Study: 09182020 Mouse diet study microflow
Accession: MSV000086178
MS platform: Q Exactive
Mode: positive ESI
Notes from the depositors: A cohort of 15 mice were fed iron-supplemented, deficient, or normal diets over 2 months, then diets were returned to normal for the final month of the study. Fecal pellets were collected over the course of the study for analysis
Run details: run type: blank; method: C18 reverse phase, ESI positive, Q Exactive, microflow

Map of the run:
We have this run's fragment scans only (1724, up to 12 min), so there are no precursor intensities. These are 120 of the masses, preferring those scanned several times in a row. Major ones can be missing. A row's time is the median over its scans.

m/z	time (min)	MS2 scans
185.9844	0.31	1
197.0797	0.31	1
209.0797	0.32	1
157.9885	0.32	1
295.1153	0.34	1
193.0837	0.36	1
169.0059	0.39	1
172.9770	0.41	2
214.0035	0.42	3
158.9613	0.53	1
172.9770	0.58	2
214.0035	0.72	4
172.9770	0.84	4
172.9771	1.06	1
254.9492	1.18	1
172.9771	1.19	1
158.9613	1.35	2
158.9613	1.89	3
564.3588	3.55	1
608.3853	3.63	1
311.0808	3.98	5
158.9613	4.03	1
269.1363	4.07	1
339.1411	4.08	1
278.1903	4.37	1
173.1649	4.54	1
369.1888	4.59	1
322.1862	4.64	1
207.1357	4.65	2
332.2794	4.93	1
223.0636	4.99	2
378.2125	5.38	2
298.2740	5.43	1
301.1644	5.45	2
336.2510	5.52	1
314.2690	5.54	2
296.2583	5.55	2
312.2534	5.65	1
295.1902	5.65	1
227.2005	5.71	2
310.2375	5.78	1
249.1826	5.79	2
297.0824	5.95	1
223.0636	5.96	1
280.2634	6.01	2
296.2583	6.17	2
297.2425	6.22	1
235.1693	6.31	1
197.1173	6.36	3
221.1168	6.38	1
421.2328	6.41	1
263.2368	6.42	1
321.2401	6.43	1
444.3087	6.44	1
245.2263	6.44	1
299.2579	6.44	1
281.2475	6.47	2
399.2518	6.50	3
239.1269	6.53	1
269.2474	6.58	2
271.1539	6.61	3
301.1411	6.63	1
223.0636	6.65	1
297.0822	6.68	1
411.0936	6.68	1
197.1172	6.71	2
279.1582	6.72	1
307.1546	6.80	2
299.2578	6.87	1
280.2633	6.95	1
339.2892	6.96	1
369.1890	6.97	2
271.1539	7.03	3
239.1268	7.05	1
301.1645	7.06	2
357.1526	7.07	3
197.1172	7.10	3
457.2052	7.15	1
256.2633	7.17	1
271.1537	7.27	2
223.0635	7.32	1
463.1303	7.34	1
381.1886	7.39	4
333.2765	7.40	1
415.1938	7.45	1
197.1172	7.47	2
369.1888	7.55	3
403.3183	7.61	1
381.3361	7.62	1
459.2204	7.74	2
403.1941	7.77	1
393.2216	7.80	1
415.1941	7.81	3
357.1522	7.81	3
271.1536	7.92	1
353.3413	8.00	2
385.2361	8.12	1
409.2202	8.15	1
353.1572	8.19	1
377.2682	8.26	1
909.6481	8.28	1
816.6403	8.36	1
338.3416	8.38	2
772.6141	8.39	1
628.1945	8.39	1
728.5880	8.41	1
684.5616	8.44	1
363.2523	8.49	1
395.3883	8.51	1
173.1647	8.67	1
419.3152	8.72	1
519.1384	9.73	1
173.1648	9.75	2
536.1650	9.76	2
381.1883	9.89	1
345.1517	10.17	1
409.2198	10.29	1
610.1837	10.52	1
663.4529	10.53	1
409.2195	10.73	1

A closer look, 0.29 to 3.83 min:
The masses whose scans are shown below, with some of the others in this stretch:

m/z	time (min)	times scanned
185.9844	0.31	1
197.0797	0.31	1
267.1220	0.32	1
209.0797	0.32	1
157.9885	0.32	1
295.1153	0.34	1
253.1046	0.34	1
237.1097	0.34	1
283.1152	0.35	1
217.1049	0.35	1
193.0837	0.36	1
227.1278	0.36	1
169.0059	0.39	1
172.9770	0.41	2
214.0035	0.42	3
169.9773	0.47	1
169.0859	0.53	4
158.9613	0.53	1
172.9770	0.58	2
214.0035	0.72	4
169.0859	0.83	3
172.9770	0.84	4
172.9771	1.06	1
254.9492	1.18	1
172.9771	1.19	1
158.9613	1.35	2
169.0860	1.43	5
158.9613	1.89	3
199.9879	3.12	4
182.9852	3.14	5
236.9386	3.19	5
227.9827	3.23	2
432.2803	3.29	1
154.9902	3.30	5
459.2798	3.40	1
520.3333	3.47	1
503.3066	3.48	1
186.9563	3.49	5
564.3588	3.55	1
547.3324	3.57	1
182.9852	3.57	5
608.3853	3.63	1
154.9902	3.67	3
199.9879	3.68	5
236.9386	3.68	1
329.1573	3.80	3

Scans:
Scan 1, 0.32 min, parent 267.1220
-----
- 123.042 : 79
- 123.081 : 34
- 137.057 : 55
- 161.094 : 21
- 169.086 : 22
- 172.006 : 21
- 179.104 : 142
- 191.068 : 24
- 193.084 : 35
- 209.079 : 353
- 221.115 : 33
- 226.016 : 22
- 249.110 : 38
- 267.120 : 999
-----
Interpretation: Likely formula C12H20O5 ([M+Na]+, ion C12H20NaO5+). Confidence 0.85.
Peak assignments:
161.094: C9H14NaO+
169.086: C9H13O3+ (C3H7NaO2 lost)
179.104: C9H16NaO2+ (C3H4O3 lost)
191.068: C9H12NaO3+ (C3H8O2 lost)
193.084: C9H14NaO3+ (C3H6O2 lost)
209.079: C9H14NaO4+ (C3H6O lost)
221.115: C11H18NaO3+ (CH2O2 lost)
249.110: C12H18NaO4+ (H2O lost)
267.120: precursor

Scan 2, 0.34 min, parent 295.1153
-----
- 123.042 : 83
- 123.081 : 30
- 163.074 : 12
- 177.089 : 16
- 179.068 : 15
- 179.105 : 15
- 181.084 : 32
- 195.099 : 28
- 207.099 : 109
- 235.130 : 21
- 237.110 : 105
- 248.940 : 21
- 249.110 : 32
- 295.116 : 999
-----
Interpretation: Ion formula probably C13H20NaO6+. Confidence 0.82.
Peak assignments:
163.074: C8H12NaO2+
177.089: C9H14NaO2+
179.068: C8H12NaO3+
179.105: C9H16NaO2+
181.084: C8H14NaO3+
195.099: C9H16NaO3+
207.099: C10H16NaO3+ (C3H4O3 lost)
237.110: C11H18NaO4+ (C2H2O2 lost)
295.116: precursor
Candidates for C13H20O6 [M+Na]+, with the chance of each:
0.07 CC(=O)OC1CC(C)(C)C2(O)C(=O)C(O)OC2(C)C1
0.04 CC(C)CC1OC(=O)COC(=O)C(C(C)C)OC1=O (in silico)
0.03 CC(C)CC1OC(=O)C(C(C)C)OC(=O)COC1=O (in silico)
0.86 not listed

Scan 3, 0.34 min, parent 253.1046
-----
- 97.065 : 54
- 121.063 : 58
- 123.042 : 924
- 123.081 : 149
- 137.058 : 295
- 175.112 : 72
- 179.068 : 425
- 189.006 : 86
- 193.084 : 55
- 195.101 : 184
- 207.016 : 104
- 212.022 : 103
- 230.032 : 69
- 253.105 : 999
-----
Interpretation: Likely formula C11H18O5 ([M+Na]+, ion C11H18NaO5+). Confidence 0.82.
Peak assignments:
97.065: C6H9O+
121.063: C6H10NaO+
179.068: C8H12NaO3+ (C3H6O2 lost)
193.084: C9H14NaO3+ (C2H4O2 lost)
195.101: C9H16NaO3+ (C2H2O2 lost)
253.105: precursor

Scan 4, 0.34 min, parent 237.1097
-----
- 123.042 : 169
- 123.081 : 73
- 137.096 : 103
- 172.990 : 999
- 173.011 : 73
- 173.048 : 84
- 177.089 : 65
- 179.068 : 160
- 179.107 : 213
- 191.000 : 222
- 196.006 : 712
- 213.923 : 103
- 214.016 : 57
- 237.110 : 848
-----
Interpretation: Ion formula probably C11H18NaO4+. May be an in-source fragment. Some main peaks are unassigned, so the spectrum may be mixed.

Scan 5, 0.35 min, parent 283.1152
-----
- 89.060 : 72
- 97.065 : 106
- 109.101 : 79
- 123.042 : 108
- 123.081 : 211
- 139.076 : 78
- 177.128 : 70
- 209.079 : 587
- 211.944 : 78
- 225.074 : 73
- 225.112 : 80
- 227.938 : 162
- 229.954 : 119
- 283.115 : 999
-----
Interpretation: Likely formula C12H20O6 ([M+Na]+, ion C12H20NaO6+). Confidence 1.00.
Peak assignments:
89.060: C4H9O2+
97.065: C6H9O+
109.101: C8H13+
139.076: C8H11O2+
209.079: C9H14NaO4+ (C3H6O2 lost)
225.074: C9H14NaO5+ (C3H6O lost)
225.112: C12H17O4+
283.115: precursor
Candidates for C12H20O6 [M+Na]+, with the chance of each:
0.17 1,2,3-tripropanoylglycerol, CCC(=O)OCC(COC(=O)CC)OC(=O)CC
0.06 1-[2,3-bis(2-oxopropoxy)propoxy]propan-2-one, CC(=O)COCC(COCC(C)=O)OCC(C)=O
0.06 Cinbotolide D, CC1C(=O)OC(C)(C2OC(C)(O)C(O)C2C)C1O
0.71 not listed

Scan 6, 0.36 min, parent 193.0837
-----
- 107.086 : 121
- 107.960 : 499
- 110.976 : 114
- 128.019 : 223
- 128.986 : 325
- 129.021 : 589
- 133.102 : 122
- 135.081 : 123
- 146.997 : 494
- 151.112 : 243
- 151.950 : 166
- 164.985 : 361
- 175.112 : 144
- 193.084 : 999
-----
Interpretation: Ion formula probably C9H14NaO3+. The call may need more than this one scan. Some main peaks are unassigned, so the spectrum may be mixed.

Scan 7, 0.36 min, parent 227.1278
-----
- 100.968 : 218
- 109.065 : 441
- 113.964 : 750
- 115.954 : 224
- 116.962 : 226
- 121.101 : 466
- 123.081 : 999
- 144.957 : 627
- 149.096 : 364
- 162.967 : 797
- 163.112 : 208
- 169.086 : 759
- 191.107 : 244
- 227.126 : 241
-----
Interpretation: Likely formula C12H18O4 ([M+H]+, ion C12H19O4+). Confidence 0.97.
Peak assignments:
109.065: C7H9O+
149.096: C10H13O+ (C2H6O3 lost)
163.112: C11H15O+ (CH2O2 + H2O lost)
169.086: C9H13O3+ (C3H6O lost)
191.107: C12H15O2+ (2 H2O lost)
227.126: precursor

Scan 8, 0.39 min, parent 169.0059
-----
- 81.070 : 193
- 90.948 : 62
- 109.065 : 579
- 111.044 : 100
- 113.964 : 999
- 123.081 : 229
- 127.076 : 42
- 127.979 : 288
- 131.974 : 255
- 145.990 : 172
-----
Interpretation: Likely iron adduct ion: FeC5H9N2O+. Confidence 0.93.

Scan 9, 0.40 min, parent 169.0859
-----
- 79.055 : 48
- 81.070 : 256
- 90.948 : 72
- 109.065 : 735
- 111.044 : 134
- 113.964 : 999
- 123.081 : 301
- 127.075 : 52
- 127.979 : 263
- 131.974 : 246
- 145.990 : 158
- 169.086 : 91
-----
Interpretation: Likely formula C9H12O3 ([M+H]+, ion C9H13O3+). Some main peaks are unassigned, so the spectrum may be mixed.

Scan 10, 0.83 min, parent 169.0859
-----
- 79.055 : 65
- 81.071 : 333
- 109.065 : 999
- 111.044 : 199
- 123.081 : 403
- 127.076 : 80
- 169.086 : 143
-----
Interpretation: Likely formula C9H12O3 ([M+H]+, ion C9H13O3+). Confidence 0.83.
Peak assignments:
79.055: C6H7+ (C3H6O3 lost)
81.071: C6H9+ (C3H4O3 lost)
109.065: C7H9O+ (C2H4O2 lost)
111.044: C6H7O2+ (C3H6O lost)
127.076: C7H11O2+ (C2H2O lost)
169.086: precursor
Candidates for C9H12O3 [M+H]+, with the chance of each:
0.27 3-methyl-2-(3-oxobutyl)-2H-furan-5-one, CC(=O)CCC1OC(=O)C=C1C
0.14 3,5-dimethyl-5-(2-oxopropyl)furan-2-one, CC(=O)CC1(C)C=C(C)C(=O)O1
0.05 CC(=O)CCC1=C(C)COC1=O (in silico)
0.54 not listed

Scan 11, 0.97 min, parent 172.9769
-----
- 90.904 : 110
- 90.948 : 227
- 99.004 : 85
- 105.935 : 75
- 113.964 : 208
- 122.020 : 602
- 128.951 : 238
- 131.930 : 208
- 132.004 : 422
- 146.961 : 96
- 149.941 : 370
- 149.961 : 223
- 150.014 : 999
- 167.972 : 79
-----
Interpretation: Likely inorganic or metal-containing ion. Confidence 0.80.

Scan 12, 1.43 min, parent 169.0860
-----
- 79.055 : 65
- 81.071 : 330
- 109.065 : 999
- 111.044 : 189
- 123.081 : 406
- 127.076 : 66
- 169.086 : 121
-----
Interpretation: Likely formula C9H12O3 ([M+H]+, ion C9H13O3+). Confidence 0.83.
Peak assignments:
79.055: C6H7+ (C3H6O3 lost)
81.071: C6H9+ (C3H4O3 lost)
109.065: C7H9O+ (C2H4O2 lost)
111.044: C6H7O2+ (C3H6O lost)
127.076: C7H11O2+ (C2H2O lost)
169.086: precursor
Candidates for C9H12O3 [M+H]+, with the chance of each:
0.27 3-methyl-2-(3-oxobutyl)-2H-furan-5-one, CC(=O)CCC1OC(=O)C=C1C
0.14 3,5-dimethyl-5-(2-oxopropyl)furan-2-one, CC(=O)CC1(C)C=C(C)C(=O)O1
0.05 CC(=O)CCC1=C(C)COC1=O (in silico)
0.54 not listed

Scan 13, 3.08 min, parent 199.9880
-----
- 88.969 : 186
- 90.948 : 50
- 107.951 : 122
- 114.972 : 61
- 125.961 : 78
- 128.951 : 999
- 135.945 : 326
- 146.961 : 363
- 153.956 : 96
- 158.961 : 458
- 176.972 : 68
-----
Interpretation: Likely inorganic or metal-containing ion. Confidence 0.80.

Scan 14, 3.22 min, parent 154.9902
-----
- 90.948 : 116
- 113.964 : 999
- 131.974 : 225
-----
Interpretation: Likely iron adduct ion: FeC4H7N2O+. Confidence 0.92.

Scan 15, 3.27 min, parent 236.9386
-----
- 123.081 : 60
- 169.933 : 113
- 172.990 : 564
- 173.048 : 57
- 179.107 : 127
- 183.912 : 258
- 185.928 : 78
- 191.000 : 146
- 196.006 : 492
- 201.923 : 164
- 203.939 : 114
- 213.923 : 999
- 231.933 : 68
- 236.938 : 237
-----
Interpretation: Likely iron adduct ion: FeC4H7NO5S+. Confidence 0.84.

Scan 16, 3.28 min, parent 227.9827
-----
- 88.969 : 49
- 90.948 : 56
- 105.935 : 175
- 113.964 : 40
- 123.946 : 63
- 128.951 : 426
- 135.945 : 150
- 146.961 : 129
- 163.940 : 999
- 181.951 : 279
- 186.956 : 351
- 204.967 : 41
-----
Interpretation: Likely inorganic or metal-containing ion. Confidence 0.80.

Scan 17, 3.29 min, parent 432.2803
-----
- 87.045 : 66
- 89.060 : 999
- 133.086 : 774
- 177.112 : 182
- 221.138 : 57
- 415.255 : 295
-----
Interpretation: Likely Nonaethylene glycol, OCCOCCOCCOCCOCCOCCOCCOCCOCCO (C18H38O10, [M+NH4]+). Confidence 0.88.
Peak assignments:
87.045: C4H7O2+
89.060: C4H9O2+
133.086: C6H13O3+
177.112: C8H17O4+
415.255: C18H39O10+ (NH3 lost)
Candidates for C18H38O10 [M+NH4]+, with the chance of each:
0.88 Nonaethylene glycol, OCCOCCOCCOCCOCCOCCOCCOCCOCCO
0.12 not listed

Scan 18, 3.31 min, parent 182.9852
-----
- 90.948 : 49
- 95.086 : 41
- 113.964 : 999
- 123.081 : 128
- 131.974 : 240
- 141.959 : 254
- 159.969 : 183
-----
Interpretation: Likely inorganic or metal-containing ion. A better scan would help confirm this. Confidence 0.78.

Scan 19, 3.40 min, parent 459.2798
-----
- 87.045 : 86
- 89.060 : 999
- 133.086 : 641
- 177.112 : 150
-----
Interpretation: Best structure, with high confidence: decaethylene glycol, OCCOCCOCCOCCOCCOCCOCCOCCOCCOCCO (C20H42O11, [M+H]+). Confidence 0.91.
Peak assignments:
87.045: C4H7O2+
89.060: C4H9O2+
133.086: C6H13O3+
177.112: C8H17O4+
Candidates for C20H42O11 [M+H]+, with the chance of each:
0.91 decaethylene glycol, OCCOCCOCCOCCOCCOCCOCCOCCOCCOCCO
0.09 not listed

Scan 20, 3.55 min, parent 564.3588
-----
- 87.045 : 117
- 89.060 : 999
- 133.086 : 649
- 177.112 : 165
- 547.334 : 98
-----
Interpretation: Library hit: dodecaethylene glycol; C24H50O13; [M+NH4]+; OCCOCCOCCOCCOCCOCCOCCOCCOCCOCCOCCOCCO.
Peak assignments:
87.045: C4H7O2+
89.060: C4H9O2+
133.086: C6H13O3+
177.112: C8H17O4+
547.334: C24H51O13+ (NH3 lost)

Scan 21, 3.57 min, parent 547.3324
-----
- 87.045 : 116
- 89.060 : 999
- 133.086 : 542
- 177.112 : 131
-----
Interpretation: Comes out with scan 20, and together they fit one molecule, C24H50O13, as [M+NH4]+ there and [M+H]+ here. Likely dodecaethylene glycol, OCCOCCOCCOCCOCCOCCOCCOCCOCCOCCOCCOCCO (C24H50O13, [M+H]+). Confidence 0.84.
Peak assignments:
87.045: C4H7O2+
89.060: C4H9O2+
133.086: C6H13O3+
177.112: C8H17O4+
Candidates for C24H50O13 [M+H]+, with the chance of each:
0.84 dodecaethylene glycol, OCCOCCOCCOCCOCCOCCOCCOCCOCCOCCOCCOCCO
0.16 not listed

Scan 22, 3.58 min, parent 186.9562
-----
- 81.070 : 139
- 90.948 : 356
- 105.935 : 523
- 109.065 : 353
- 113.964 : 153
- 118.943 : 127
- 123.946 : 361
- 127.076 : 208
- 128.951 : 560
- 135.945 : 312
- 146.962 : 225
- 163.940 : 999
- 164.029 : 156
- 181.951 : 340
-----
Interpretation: Likely inorganic or metal-containing ion. Confidence 0.80.

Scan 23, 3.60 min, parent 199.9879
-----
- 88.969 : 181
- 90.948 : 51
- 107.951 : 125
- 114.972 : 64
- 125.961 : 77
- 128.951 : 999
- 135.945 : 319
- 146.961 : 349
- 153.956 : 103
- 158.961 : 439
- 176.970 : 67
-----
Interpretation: Likely inorganic or metal-containing ion. Confidence 0.80.

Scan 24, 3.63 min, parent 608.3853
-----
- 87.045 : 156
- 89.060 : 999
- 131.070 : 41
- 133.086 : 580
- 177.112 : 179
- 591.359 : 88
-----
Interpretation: [M+NH4]+ of C26H54O14. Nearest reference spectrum HO-PEG13-OH, OCCOCCOCCOCCOCCOCCOCCOCCOCCOCCOCCOCCOCCO; the fit is partial, so an isomer is as likely.
Peak assignments:
87.045: C4H7O2+
89.060: C4H9O2+
133.086: C6H13O3+
177.112: C8H17O4+

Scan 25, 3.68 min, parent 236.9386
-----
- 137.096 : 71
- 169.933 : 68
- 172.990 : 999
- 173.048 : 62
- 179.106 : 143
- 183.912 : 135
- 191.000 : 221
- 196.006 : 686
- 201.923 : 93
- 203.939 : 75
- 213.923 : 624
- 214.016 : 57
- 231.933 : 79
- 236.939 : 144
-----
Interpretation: Likely iron adduct ion: FeC4H7NO5S+. Confidence 0.84.

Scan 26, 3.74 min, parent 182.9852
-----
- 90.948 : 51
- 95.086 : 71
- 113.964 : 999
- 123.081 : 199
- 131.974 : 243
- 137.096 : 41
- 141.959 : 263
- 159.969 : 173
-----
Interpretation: Likely inorganic or metal-containing ion. A better scan would help confirm this. Confidence 0.78.

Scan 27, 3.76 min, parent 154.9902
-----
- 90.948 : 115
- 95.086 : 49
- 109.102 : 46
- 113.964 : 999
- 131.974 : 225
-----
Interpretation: Likely iron adduct ion: FeC4H7N2O+. Confidence 0.92.

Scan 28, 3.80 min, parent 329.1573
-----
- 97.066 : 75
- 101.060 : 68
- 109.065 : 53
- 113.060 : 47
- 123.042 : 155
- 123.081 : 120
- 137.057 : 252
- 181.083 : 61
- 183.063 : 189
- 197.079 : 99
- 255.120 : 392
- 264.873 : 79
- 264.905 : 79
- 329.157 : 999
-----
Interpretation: Likely formula C14H26O7 ([M+Na]+, ion C14H26NaO7+). Confidence 0.79.
Peak assignments:
97.066: C6H9O+
101.060: C5H9O2+
109.065: C7H9O+
113.060: C6H9O2+
181.083: C8H14NaO3+
183.063: C7H12NaO4+
197.079: C8H14NaO4+
255.120: C11H20NaO5+ (C3H6O2 lost)
329.157: precursor

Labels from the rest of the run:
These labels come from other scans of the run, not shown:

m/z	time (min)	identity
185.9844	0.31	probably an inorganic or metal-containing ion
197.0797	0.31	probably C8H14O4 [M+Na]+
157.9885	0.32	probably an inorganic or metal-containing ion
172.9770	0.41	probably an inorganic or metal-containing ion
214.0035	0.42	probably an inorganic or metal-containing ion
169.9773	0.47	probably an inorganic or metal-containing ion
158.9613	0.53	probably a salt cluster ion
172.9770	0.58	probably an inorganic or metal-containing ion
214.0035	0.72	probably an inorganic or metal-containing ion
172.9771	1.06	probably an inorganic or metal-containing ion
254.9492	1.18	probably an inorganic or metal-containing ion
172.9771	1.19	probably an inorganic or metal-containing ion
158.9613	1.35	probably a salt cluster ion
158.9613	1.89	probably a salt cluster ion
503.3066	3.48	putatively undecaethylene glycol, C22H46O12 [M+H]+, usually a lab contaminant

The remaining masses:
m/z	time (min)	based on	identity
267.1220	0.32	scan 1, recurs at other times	probably C12H20O5 [M+Na]+ (perhaps background, or a peak's tail)
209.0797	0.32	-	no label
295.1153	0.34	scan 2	tentatively C13H20NaO6+
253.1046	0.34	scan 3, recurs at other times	probably C11H18O5 [M+Na]+ (perhaps background, or a peak's tail)
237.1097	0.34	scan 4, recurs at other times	tentatively C11H18NaO4+ (the spectrum may be mixed) (perhaps background, or a peak's tail)
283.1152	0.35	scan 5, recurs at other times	probably C12H20O6 [M+Na]+ (perhaps background, or a peak's tail)
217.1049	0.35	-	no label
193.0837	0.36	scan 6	tentatively C9H14NaO3+ (the spectrum may be mixed)
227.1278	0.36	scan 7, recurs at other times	probably C12H18O4 [M+H]+ (perhaps background, or a peak's tail)
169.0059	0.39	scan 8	probably an iron adduct ion
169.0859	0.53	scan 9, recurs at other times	probably C9H12O3 [M+H]+ (the spectrum may be mixed) (perhaps background, or a peak's tail)
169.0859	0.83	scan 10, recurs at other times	probably C9H12O3 [M+H]+ (perhaps background, or a peak's tail)
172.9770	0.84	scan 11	probably an inorganic or metal-containing ion
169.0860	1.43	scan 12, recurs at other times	probably C9H12O3 [M+H]+ (perhaps background, or a peak's tail)
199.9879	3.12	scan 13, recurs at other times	probably an inorganic or metal-containing ion (perhaps background, or a peak's tail)
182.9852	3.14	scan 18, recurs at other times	probably an inorganic or metal-containing ion (perhaps background, or a peak's tail)
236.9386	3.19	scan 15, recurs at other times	probably an iron adduct ion (perhaps background, or a peak's tail)
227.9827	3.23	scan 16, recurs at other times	probably an inorganic or metal-containing ion (perhaps background, or a peak's tail)
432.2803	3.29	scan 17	likely Nonaethylene glycol, C18H38O10 [M+NH4]+, usually a lab contaminant
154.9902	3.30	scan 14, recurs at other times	probably an iron adduct ion (perhaps background, or a peak's tail)
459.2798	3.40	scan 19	decaethylene glycol, C20H42O11 [M+H]+, usually a lab contaminant
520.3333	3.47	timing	probably [M+NH4]+ of the molecule that gives 503.3066 (putatively undecaethylene glycol), usually a lab contaminant
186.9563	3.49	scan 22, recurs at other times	probably an inorganic or metal-containing ion (perhaps background, or a peak's tail)
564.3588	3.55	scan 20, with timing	probably [M+NH4]+ of the molecule that gives 547.3324 (likely dodecaethylene glycol), usually a lab contaminant
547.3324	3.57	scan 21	likely dodecaethylene glycol, C24H50O13 [M+H]+, usually a lab contaminant
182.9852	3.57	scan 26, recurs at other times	probably an inorganic or metal-containing ion (perhaps background, or a peak's tail)
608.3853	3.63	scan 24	tentatively HO-PEG13-OH or an isomer, C26H54O14 [M+NH4]+, usually a lab contaminant
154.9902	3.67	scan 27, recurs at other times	probably an iron adduct ion (perhaps background, or a peak's tail)
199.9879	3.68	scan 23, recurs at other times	probably an inorganic or metal-containing ion (perhaps background, or a peak's tail)
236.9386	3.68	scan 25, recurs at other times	probably an iron adduct ion (perhaps background, or a peak's tail)
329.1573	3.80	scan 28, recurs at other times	probably C14H26O7 [M+Na]+ (perhaps background, or a peak's tail)

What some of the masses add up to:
- At 3.48 min, 2 masses probably come from one molecule, putatively undecaethylene glycol (C22H46O12), usually a lab contaminant: 503.3066 [M+H]+ and 520.3333 [M+NH4]+.
- At 3.57 min, 2 masses probably come from one molecule, likely dodecaethylene glycol (C24H50O13), usually a lab contaminant: 547.3324 [M+H]+ and 564.3588 [M+NH4]+.